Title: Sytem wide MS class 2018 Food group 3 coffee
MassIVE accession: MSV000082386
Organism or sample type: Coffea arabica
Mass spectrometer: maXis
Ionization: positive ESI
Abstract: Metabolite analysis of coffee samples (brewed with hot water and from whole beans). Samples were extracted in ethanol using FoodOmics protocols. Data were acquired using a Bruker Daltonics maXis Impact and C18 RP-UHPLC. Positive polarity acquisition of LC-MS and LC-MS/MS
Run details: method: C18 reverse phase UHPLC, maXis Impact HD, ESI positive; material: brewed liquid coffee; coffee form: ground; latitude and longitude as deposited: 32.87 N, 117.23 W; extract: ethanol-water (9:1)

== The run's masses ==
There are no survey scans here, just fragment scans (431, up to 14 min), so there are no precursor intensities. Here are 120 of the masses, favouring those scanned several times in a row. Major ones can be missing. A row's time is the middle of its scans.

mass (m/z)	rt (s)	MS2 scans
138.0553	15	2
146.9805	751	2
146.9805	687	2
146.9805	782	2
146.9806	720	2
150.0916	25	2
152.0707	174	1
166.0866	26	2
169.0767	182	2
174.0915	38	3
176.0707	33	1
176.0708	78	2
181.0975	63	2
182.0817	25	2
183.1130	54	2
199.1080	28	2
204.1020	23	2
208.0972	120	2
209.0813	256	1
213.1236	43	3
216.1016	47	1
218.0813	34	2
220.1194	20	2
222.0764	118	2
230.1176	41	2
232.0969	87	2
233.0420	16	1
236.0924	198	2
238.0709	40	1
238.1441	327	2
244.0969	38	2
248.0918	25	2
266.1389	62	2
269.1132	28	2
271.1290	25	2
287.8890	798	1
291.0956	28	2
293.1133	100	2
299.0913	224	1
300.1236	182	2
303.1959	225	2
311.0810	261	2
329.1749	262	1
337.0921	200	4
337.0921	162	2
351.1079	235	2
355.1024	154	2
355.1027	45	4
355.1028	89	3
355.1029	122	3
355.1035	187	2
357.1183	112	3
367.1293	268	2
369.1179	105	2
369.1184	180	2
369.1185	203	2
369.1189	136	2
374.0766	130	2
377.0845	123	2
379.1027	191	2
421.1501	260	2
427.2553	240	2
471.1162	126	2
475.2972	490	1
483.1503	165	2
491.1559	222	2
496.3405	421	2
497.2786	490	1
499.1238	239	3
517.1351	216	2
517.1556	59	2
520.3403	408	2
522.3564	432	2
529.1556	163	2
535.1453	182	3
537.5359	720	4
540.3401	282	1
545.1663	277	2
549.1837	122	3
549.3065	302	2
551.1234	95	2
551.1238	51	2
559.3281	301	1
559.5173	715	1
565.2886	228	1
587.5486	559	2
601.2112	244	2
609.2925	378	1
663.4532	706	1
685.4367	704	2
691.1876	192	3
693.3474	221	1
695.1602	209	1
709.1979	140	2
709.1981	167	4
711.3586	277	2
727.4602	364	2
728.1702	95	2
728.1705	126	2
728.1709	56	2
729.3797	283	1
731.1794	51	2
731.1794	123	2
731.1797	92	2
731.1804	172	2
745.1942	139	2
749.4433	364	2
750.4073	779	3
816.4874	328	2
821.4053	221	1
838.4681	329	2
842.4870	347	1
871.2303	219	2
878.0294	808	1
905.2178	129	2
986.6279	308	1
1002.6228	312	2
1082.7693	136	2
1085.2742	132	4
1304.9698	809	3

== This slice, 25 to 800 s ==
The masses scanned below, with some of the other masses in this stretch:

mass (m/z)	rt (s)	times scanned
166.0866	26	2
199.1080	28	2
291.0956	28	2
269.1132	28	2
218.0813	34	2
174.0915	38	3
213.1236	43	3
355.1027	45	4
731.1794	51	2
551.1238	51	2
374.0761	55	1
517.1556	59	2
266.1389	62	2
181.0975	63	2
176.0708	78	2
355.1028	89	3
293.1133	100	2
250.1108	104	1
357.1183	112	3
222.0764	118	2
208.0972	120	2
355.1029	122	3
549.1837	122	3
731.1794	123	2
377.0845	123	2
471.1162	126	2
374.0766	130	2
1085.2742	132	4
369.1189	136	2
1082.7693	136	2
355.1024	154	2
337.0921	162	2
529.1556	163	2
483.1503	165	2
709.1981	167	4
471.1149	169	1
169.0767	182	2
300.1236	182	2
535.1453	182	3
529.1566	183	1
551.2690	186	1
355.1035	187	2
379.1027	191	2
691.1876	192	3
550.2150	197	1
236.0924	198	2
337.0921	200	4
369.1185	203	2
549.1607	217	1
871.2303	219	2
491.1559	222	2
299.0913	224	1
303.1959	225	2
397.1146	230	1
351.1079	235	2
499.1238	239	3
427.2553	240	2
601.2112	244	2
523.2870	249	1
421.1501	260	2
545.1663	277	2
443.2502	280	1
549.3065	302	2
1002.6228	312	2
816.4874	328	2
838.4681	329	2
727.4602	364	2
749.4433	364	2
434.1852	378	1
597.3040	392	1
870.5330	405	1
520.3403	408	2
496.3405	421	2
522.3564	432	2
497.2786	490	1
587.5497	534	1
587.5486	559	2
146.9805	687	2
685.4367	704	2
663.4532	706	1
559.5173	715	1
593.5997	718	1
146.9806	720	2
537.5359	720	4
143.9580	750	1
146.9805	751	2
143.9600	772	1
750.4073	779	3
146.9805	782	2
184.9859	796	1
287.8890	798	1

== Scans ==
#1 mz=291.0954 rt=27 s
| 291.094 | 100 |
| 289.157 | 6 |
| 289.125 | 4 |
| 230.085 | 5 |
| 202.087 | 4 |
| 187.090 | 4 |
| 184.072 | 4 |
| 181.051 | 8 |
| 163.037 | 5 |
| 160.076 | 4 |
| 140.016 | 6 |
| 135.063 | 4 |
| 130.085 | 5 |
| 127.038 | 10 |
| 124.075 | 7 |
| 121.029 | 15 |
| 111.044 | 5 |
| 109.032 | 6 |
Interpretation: Fragments with one fitting formula: 111.044 C6H7O2+. Formula: undetermined. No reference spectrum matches.

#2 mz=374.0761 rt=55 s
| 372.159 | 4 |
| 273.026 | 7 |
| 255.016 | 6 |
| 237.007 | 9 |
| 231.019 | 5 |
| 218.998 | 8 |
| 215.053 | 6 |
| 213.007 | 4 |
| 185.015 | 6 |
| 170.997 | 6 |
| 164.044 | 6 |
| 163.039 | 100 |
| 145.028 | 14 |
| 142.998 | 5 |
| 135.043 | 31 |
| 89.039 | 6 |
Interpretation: Fragments with one fitting formula: 89.039 C7H5+. Formula: undetermined. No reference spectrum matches.

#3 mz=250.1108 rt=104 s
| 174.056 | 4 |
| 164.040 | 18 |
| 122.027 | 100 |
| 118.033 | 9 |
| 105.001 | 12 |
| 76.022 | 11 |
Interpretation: C10H20NO4S+; most likely C10H19NO4S as [M+H]+. No structure assigned. Estimated probability 0.89. Likely class: Carboxylic acids and derivatives. A better scan would help confirm this.
Structure candidates for C10H19NO4S [M+H]+, most likely first:
  N-acetylfelinine*, CC(=O)NC(CSC(C)(C)CCO)C(=O)O (14%)
  CC(=O)NC(CSCCC(C)(C)O)C(=O)O (3%)
  not listed (83%)
Assigned peaks:
  76.022 C2H6NS+ (C8H14O4 lost)
  105.001 C3H5O2S+ (C7H15NO2 lost)
  118.033 C4H8NOS+ (C6H12O3 lost)
  122.027 C3H8NO2S+ (C7H12O2 lost)

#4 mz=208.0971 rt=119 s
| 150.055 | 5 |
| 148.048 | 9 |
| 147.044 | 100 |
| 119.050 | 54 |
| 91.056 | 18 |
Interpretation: Ion formula probably C11H14NO3+. The call may need more than this one scan. Estimated probability 0.84.
Assigned peaks:
  119.050 C8H7O+ (C3H7NO2 lost)
  147.044 C9H7O2+ (C2H7NO lost)
  150.055 C8H8NO2+ (C3H6O lost)

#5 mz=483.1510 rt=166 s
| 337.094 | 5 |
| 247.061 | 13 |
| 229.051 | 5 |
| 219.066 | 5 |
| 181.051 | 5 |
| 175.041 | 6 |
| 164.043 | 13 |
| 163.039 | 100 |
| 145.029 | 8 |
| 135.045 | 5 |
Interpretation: Ion formula probably C22H27O12+. Estimated probability 0.72.
Assigned peaks:
  135.045 C8H7O2+
  145.029 C9H5O2+
  219.066 C12H11O4+
  247.061 C13H11O5+

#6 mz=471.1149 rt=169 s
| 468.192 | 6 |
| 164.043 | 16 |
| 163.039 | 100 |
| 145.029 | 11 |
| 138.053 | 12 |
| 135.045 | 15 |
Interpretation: Formula: undetermined. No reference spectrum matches.

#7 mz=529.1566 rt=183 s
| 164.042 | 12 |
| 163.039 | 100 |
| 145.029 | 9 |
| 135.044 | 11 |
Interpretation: Ion formula probably C23H29O14+. Estimated probability 0.55.
Assigned peaks:
  135.044 C8H7O2+
  145.029 C9H5O2+

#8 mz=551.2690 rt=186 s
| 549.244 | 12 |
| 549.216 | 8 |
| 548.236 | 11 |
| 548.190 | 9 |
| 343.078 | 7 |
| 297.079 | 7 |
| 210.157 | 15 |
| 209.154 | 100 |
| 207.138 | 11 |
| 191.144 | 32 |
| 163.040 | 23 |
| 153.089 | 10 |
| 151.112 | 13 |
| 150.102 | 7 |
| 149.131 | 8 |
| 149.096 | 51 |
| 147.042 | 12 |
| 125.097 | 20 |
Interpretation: Fragments with one fitting formula: 151.112 C10H15O+, 125.097 C8H13O+. Formula: undetermined. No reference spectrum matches.

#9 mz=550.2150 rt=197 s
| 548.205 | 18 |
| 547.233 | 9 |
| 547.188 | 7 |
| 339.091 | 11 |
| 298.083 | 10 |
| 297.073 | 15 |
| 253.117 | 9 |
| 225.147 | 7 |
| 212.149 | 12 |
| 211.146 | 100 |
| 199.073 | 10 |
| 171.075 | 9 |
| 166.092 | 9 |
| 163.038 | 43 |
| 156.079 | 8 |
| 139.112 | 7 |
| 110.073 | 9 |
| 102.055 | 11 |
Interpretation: Fragments with one fitting formula: 139.112 C9H15O+, 102.055 C4H8NO2+. Formula: undetermined. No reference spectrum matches.

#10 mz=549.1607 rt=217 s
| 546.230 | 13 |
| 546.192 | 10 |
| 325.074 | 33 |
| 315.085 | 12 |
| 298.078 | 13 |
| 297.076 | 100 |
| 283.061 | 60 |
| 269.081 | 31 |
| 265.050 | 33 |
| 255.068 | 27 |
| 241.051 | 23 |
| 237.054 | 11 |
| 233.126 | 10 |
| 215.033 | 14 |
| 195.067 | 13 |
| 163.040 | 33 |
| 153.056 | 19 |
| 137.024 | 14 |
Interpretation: Ion formula probably C26H29O13+. Estimated probability 0.65.
Assigned peaks:
  137.024 C7H5O3+
  153.056 C8H9O3+
  237.054 C15H9O3+
  241.051 C14H9O4+
  265.050 C16H9O4+
  269.081 C16H13O4+
  283.061 C16H11O5+
  297.076 C17H13O5+

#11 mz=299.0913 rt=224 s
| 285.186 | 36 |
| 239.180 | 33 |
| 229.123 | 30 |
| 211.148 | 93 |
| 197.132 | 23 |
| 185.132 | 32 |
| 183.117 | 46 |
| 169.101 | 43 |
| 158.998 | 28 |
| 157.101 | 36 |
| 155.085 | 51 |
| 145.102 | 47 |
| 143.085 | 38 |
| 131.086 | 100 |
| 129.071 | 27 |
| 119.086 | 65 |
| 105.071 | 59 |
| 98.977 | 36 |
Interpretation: Fragments with one fitting formula: 155.085 C12H11+, 145.102 C11H13+, 131.086 C10H11+, 119.086 C9H11+. Formula: undetermined. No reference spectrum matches.

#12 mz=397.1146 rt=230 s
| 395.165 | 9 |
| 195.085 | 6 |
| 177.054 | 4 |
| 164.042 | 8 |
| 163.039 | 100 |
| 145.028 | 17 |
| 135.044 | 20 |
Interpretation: C18H21O10+; most likely C18H20O10 as [M+H]+. No structure assigned. Estimated probability 0.85.
Structure candidates for C18H20O10 [M+H]+, most likely first:
  COC(=O)C12CC(O)C(O)C(O1)C(COC(=O)C=Cc1ccc(O)c(O)c1)O2 (10%)
  CC(=O)OC1(C(=O)O)CC(O)C(OC(=O)C=Cc2ccc(O)c(O)c2)C(O)C1 (4%)
  CC(=O)OC1C(O)CC(O)(C(=O)O)CC1OC(=O)C=Cc1ccc(O)c(O)c1 (3%)
  not listed (83%)
Assigned peaks:
  135.044 C8H7O2+
  145.028 C9H5O2+
  177.054 C10H9O3+

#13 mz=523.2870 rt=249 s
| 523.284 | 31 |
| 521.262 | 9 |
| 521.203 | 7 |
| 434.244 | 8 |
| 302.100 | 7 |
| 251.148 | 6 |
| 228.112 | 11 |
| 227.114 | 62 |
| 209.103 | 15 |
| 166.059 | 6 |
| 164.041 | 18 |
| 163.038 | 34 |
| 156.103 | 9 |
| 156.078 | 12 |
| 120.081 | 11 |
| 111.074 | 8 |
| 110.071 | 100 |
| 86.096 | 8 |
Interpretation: Fragments with one fitting formula: 156.103 C8H14NO2+, 156.078 C6H10N3O2+, 120.081 C8H10N+, 110.071 C5H8N3+. Often a marker: 110.071 (histidine immonium); isomers are possible. Formula: undetermined. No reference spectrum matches.

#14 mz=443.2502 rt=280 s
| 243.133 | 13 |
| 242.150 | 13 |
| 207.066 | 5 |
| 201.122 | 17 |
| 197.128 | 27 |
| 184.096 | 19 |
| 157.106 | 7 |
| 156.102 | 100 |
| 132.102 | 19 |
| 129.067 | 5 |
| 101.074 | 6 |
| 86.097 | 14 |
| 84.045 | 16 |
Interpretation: Ion formula probably C20H35N4O7+. Estimated probability 0.59.
Assigned peaks:
  84.045 C4H6NO+
  86.097 C5H12N+
  129.067 C5H9N2O2+
  132.102 C6H14NO2+
  156.102 C8H14NO2+
  184.096 C7H12N4O2+•
  197.128 C10H17N2O2+
  207.066 C11H11O4+
  242.150 C11H20N3O3+

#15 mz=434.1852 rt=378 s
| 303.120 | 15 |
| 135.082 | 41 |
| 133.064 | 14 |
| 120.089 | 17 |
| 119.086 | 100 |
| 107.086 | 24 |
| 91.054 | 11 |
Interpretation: Fragments with one fitting formula: 119.086 C9H11+, 91.054 C7H7+. Formula: undetermined. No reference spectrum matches.

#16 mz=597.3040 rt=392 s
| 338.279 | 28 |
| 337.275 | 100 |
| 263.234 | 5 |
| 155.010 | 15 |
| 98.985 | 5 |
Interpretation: Tentatively the lipid LPI 18:2 (C27H49O12P, [M+H]+). Estimated probability 0.67.
Assigned peaks:
  98.985 H4O4P+
  155.010 C3H8O5P+
  337.275 C21H37O3+

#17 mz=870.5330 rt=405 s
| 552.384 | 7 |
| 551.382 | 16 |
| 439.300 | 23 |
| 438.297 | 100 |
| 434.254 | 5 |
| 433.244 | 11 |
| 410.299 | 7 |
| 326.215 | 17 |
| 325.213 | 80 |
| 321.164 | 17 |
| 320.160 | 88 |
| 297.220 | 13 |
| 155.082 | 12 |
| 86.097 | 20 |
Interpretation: Ion formula probably C45H72N7O10+. Estimated probability 0.64.
Assigned peaks:
  86.097 C5H12N+
  155.082 C7H11N2O2+
  297.220 C19H27N3+•
  320.160 C14H20N6O3+•
  325.213 C17H29N2O4+
  410.299 C17H40N5O6+
  434.254 C24H36NO6+
  438.297 C23H40N3O5+

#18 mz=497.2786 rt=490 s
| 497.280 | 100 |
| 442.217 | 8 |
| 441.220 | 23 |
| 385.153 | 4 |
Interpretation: Composition C28H43NaO4P+; not identified further. Another ion of the same compound would help confirm this.

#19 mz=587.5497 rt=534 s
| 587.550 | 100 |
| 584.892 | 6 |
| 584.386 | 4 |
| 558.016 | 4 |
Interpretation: Composition C36H72N2NaO2+; not identified further. Another ion of the same compound would help confirm this.

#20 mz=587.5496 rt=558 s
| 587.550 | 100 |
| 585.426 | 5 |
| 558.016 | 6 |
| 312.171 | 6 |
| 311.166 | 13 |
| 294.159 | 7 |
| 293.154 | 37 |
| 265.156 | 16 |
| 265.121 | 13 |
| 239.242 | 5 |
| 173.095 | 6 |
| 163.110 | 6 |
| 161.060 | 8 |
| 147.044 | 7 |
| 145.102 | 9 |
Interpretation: Ion formula probably C36H72N2NaO2+. Another ion of the same compound would help confirm this.

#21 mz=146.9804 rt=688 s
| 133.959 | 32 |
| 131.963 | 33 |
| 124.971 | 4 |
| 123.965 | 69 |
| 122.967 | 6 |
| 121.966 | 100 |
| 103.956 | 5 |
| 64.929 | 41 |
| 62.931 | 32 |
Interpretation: Likely inorganic or metal-containing ion. Estimated probability 0.80.

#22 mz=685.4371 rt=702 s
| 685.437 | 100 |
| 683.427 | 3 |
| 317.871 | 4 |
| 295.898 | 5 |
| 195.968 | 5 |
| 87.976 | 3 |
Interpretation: Composition C42H63NaO4P+; not identified further. Another ion of the same compound would help confirm this.

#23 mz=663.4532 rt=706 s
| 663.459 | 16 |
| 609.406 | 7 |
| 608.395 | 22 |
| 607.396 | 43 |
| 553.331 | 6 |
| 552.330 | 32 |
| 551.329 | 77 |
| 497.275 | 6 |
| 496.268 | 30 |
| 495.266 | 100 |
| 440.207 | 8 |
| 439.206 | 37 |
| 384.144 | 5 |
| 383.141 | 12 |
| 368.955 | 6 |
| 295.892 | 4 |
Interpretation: [M+H]+ of Tris(2,4-di-tert-butylphenyl)phosphate (C42H63O4P); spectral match. CC(C)(C)c1ccc(OP(=O)(Oc2ccc(C(C)(C)C)cc2C(C)(C)C)Oc2ccc(C(C)(C)C)cc2C(C)(C)C)c(C(C)(C)C)c1. Compound class: Organic acids and derivatives > Organic phosphoric acids and derivatives.
Assigned peaks:
  383.141 C22H24O4P+
  495.266 C30H40O4P+ (C12H24 lost)
  551.329 C34H48O4P+ (C8H16 lost)
  663.459 precursor

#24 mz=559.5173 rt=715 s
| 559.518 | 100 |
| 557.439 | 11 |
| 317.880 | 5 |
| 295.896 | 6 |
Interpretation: Likely inorganic or metal-containing ion. A better scan would help confirm this. Estimated probability 0.78.

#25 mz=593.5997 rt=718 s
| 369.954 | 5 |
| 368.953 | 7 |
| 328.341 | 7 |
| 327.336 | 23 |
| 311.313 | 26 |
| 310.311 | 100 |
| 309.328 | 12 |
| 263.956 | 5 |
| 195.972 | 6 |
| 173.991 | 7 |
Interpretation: [M+H]+ of C38H76N2O2; a weak lead is CCCCCCCCCCCCCCCCCC(=O)NCCNC(=O)CCCCCCCCCCCCCCCCC or something close to it. A better scan would help confirm this. Estimated probability 0.67.
Assigned peaks:
  309.328 C20H41N2+
  310.311 C20H40NO+

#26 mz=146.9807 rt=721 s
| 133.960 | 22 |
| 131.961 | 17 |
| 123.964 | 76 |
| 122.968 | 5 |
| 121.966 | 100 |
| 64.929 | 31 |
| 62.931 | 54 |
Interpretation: Likely inorganic or metal-containing ion. Estimated probability 0.80.

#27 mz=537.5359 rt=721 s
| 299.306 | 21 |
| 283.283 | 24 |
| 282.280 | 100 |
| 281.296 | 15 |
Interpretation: [M+H]+ of C34H68N2O2; a weak lead is N-[2-(hexadecanoylamino)ethyl]hexadecanamide, CCCCCCCCCCCCCCCC(=O)NCCNC(=O)CCCCCCCCCCCCCCC or something close to it. Estimated probability 0.68. Likely class: Fatty Acyls.
Assigned peaks:
  281.296 C18H37N2+
  282.280 C18H36NO+
  299.306 C18H39N2O+

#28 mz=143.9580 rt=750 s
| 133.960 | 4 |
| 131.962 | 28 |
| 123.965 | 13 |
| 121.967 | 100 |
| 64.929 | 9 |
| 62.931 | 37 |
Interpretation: Likely inorganic or metal-containing ion. Estimated probability 0.80.

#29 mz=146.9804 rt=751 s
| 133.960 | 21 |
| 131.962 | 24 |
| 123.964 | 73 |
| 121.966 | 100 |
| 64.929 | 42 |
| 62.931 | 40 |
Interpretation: Likely inorganic or metal-containing ion. Estimated probability 0.80.

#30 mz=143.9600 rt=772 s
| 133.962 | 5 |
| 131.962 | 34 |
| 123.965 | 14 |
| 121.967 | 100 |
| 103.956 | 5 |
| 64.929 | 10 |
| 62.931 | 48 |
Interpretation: Likely inorganic or metal-containing ion. Estimated probability 0.80.

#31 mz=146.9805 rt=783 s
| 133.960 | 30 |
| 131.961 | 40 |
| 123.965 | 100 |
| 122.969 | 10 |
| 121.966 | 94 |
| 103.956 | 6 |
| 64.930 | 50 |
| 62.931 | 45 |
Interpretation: Likely inorganic or metal-containing ion. Estimated probability 0.80.

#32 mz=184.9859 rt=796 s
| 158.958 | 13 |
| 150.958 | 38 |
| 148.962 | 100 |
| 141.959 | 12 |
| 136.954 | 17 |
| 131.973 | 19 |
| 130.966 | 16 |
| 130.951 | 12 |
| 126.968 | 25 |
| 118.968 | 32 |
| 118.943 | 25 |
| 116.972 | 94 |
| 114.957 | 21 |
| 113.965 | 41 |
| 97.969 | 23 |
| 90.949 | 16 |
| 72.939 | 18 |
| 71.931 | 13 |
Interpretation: Likely inorganic or metal-containing ion. Estimated probability 0.80.

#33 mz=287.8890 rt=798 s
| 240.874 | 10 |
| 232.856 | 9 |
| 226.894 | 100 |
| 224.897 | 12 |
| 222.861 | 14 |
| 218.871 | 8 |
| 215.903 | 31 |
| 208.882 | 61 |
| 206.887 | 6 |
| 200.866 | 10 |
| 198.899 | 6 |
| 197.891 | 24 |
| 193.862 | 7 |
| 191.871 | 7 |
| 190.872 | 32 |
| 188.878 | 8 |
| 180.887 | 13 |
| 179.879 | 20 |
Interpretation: Likely inorganic or metal-containing ion. Estimated probability 0.80.

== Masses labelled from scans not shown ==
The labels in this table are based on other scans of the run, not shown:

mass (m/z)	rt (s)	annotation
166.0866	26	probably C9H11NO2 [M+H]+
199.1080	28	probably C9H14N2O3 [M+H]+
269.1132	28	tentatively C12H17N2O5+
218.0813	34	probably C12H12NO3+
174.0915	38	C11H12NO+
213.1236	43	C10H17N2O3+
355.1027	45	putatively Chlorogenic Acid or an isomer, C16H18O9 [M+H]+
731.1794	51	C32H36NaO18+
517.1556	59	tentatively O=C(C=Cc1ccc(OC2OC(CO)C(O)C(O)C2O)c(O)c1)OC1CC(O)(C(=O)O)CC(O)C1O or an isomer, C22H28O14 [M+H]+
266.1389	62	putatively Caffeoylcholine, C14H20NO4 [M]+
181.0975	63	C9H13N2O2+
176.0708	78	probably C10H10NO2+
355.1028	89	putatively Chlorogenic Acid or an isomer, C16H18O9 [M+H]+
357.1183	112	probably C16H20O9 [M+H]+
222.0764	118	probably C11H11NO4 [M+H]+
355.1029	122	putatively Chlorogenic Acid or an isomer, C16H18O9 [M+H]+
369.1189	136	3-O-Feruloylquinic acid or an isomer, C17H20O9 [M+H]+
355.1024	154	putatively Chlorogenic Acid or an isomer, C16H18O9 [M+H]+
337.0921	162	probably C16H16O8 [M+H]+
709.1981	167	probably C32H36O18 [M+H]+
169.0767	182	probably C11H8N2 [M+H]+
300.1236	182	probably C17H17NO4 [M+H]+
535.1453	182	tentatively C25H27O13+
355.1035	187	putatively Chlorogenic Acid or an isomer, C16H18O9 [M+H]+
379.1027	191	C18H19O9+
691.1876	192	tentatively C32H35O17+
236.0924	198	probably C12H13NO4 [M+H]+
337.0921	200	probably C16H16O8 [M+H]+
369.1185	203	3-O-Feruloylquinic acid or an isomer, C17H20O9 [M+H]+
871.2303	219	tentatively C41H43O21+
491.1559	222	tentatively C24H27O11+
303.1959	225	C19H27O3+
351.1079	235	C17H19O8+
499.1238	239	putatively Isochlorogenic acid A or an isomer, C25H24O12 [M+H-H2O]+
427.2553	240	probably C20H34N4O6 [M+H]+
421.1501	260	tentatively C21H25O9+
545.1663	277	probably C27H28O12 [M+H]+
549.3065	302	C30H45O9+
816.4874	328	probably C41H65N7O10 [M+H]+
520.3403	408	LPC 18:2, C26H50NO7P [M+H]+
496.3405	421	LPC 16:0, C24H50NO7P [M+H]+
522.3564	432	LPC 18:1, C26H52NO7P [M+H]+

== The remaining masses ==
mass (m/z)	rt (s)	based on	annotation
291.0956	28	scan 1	unknown
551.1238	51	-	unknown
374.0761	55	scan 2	unknown
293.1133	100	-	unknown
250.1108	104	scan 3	probably C10H19NO4S [M+H]+
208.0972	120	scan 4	tentatively C11H14NO3+
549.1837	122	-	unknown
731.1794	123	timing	probably [2M+Na]+ of the molecule that gives 355.1029 (putatively Chlorogenic Acid or an isomer)
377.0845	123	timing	probably [M+Na]+ of the molecule that gives 355.1029 (putatively Chlorogenic Acid or an isomer)
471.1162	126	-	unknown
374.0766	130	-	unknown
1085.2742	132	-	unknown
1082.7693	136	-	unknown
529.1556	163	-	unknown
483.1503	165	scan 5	tentatively C22H27O12+
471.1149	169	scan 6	unknown
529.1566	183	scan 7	tentatively C23H29O14+
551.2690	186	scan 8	unknown
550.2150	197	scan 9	unknown
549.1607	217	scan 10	tentatively C26H29O13+
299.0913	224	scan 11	unknown
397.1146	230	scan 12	probably C18H20O10 [M+H]+
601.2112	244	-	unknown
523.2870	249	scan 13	unknown
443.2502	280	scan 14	tentatively C20H35N4O7+
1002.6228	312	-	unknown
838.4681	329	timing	probably [M+Na]+ of the molecule that gives 816.4874 (C41H65N7O10)
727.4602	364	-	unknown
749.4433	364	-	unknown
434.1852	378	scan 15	unknown
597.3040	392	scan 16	tentatively LPI 18:2, C27H49O12P [M+H]+
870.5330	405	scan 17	tentatively C45H72N7O10+
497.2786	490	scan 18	probably C28H43NaO4P+
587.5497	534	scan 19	probably C36H72N2NaO2+
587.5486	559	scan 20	tentatively C36H72N2NaO2+
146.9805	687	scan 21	probably an inorganic or metal-containing ion
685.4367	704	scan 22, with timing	probably [M+Na]+ of the molecule that gives 663.4532 (putatively Tris(2,4-di-tert-butylphenyl)phosphate), usually a lab contaminant
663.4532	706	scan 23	putatively Tris(2,4-di-tert-butylphenyl)phosphate, C42H63O4P [M+H]+, usually a lab contaminant
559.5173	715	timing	probably [M+Na]+ of the molecule that gives 537.5359 (tentatively N-[2-(hexadecanoylamino)ethyl]hexadecanamide or an isomer), usually a lab contaminant
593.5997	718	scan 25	tentatively CCCCCCCCCCCCCCCCCC(=O)NCCNC(=O)CCCCCCCCCCCCCCCCC or an isomer, C38H76N2O2 [M+H]+, usually a lab contaminant
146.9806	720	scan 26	probably an inorganic or metal-containing ion
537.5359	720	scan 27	tentatively N-[2-(hexadecanoylamino)ethyl]hexadecanamide or an isomer, C34H68N2O2 [M+H]+, usually a lab contaminant
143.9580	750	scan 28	probably an inorganic or metal-containing ion
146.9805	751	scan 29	probably an inorganic or metal-containing ion
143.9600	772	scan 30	probably an inorganic or metal-containing ion
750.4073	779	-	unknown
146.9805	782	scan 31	probably an inorganic or metal-containing ion
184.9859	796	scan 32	probably an inorganic or metal-containing ion
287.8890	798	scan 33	probably an inorganic or metal-containing ion

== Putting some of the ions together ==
- At 122 s, 3 masses probably come from one molecule, putatively Chlorogenic Acid or an isomer (C16H18O9): 355.1029 [M+H]+, 377.0845 [M+Na]+ and 731.1794 [2M+Na]+.
- At 328 s, 2 masses probably come from one molecule, C41H65N7O10: 816.4874 [M+H]+ and 838.4681 [M+Na]+.
- At 706 s, 2 masses probably come from one molecule, putatively Tris(2,4-di-tert-butylphenyl)phosphate (C42H63O4P), usually a lab contaminant: 663.4532 [M+H]+ and 685.4367 [M+Na]+.
- At 720 s, 2 masses probably come from one molecule, tentatively N-[2-(hexadecanoylamino)ethyl]hexadecanamide or an isomer (C34H68N2O2), usually a lab contaminant: 537.5359 [M+H]+ and 559.5173 [M+Na]+.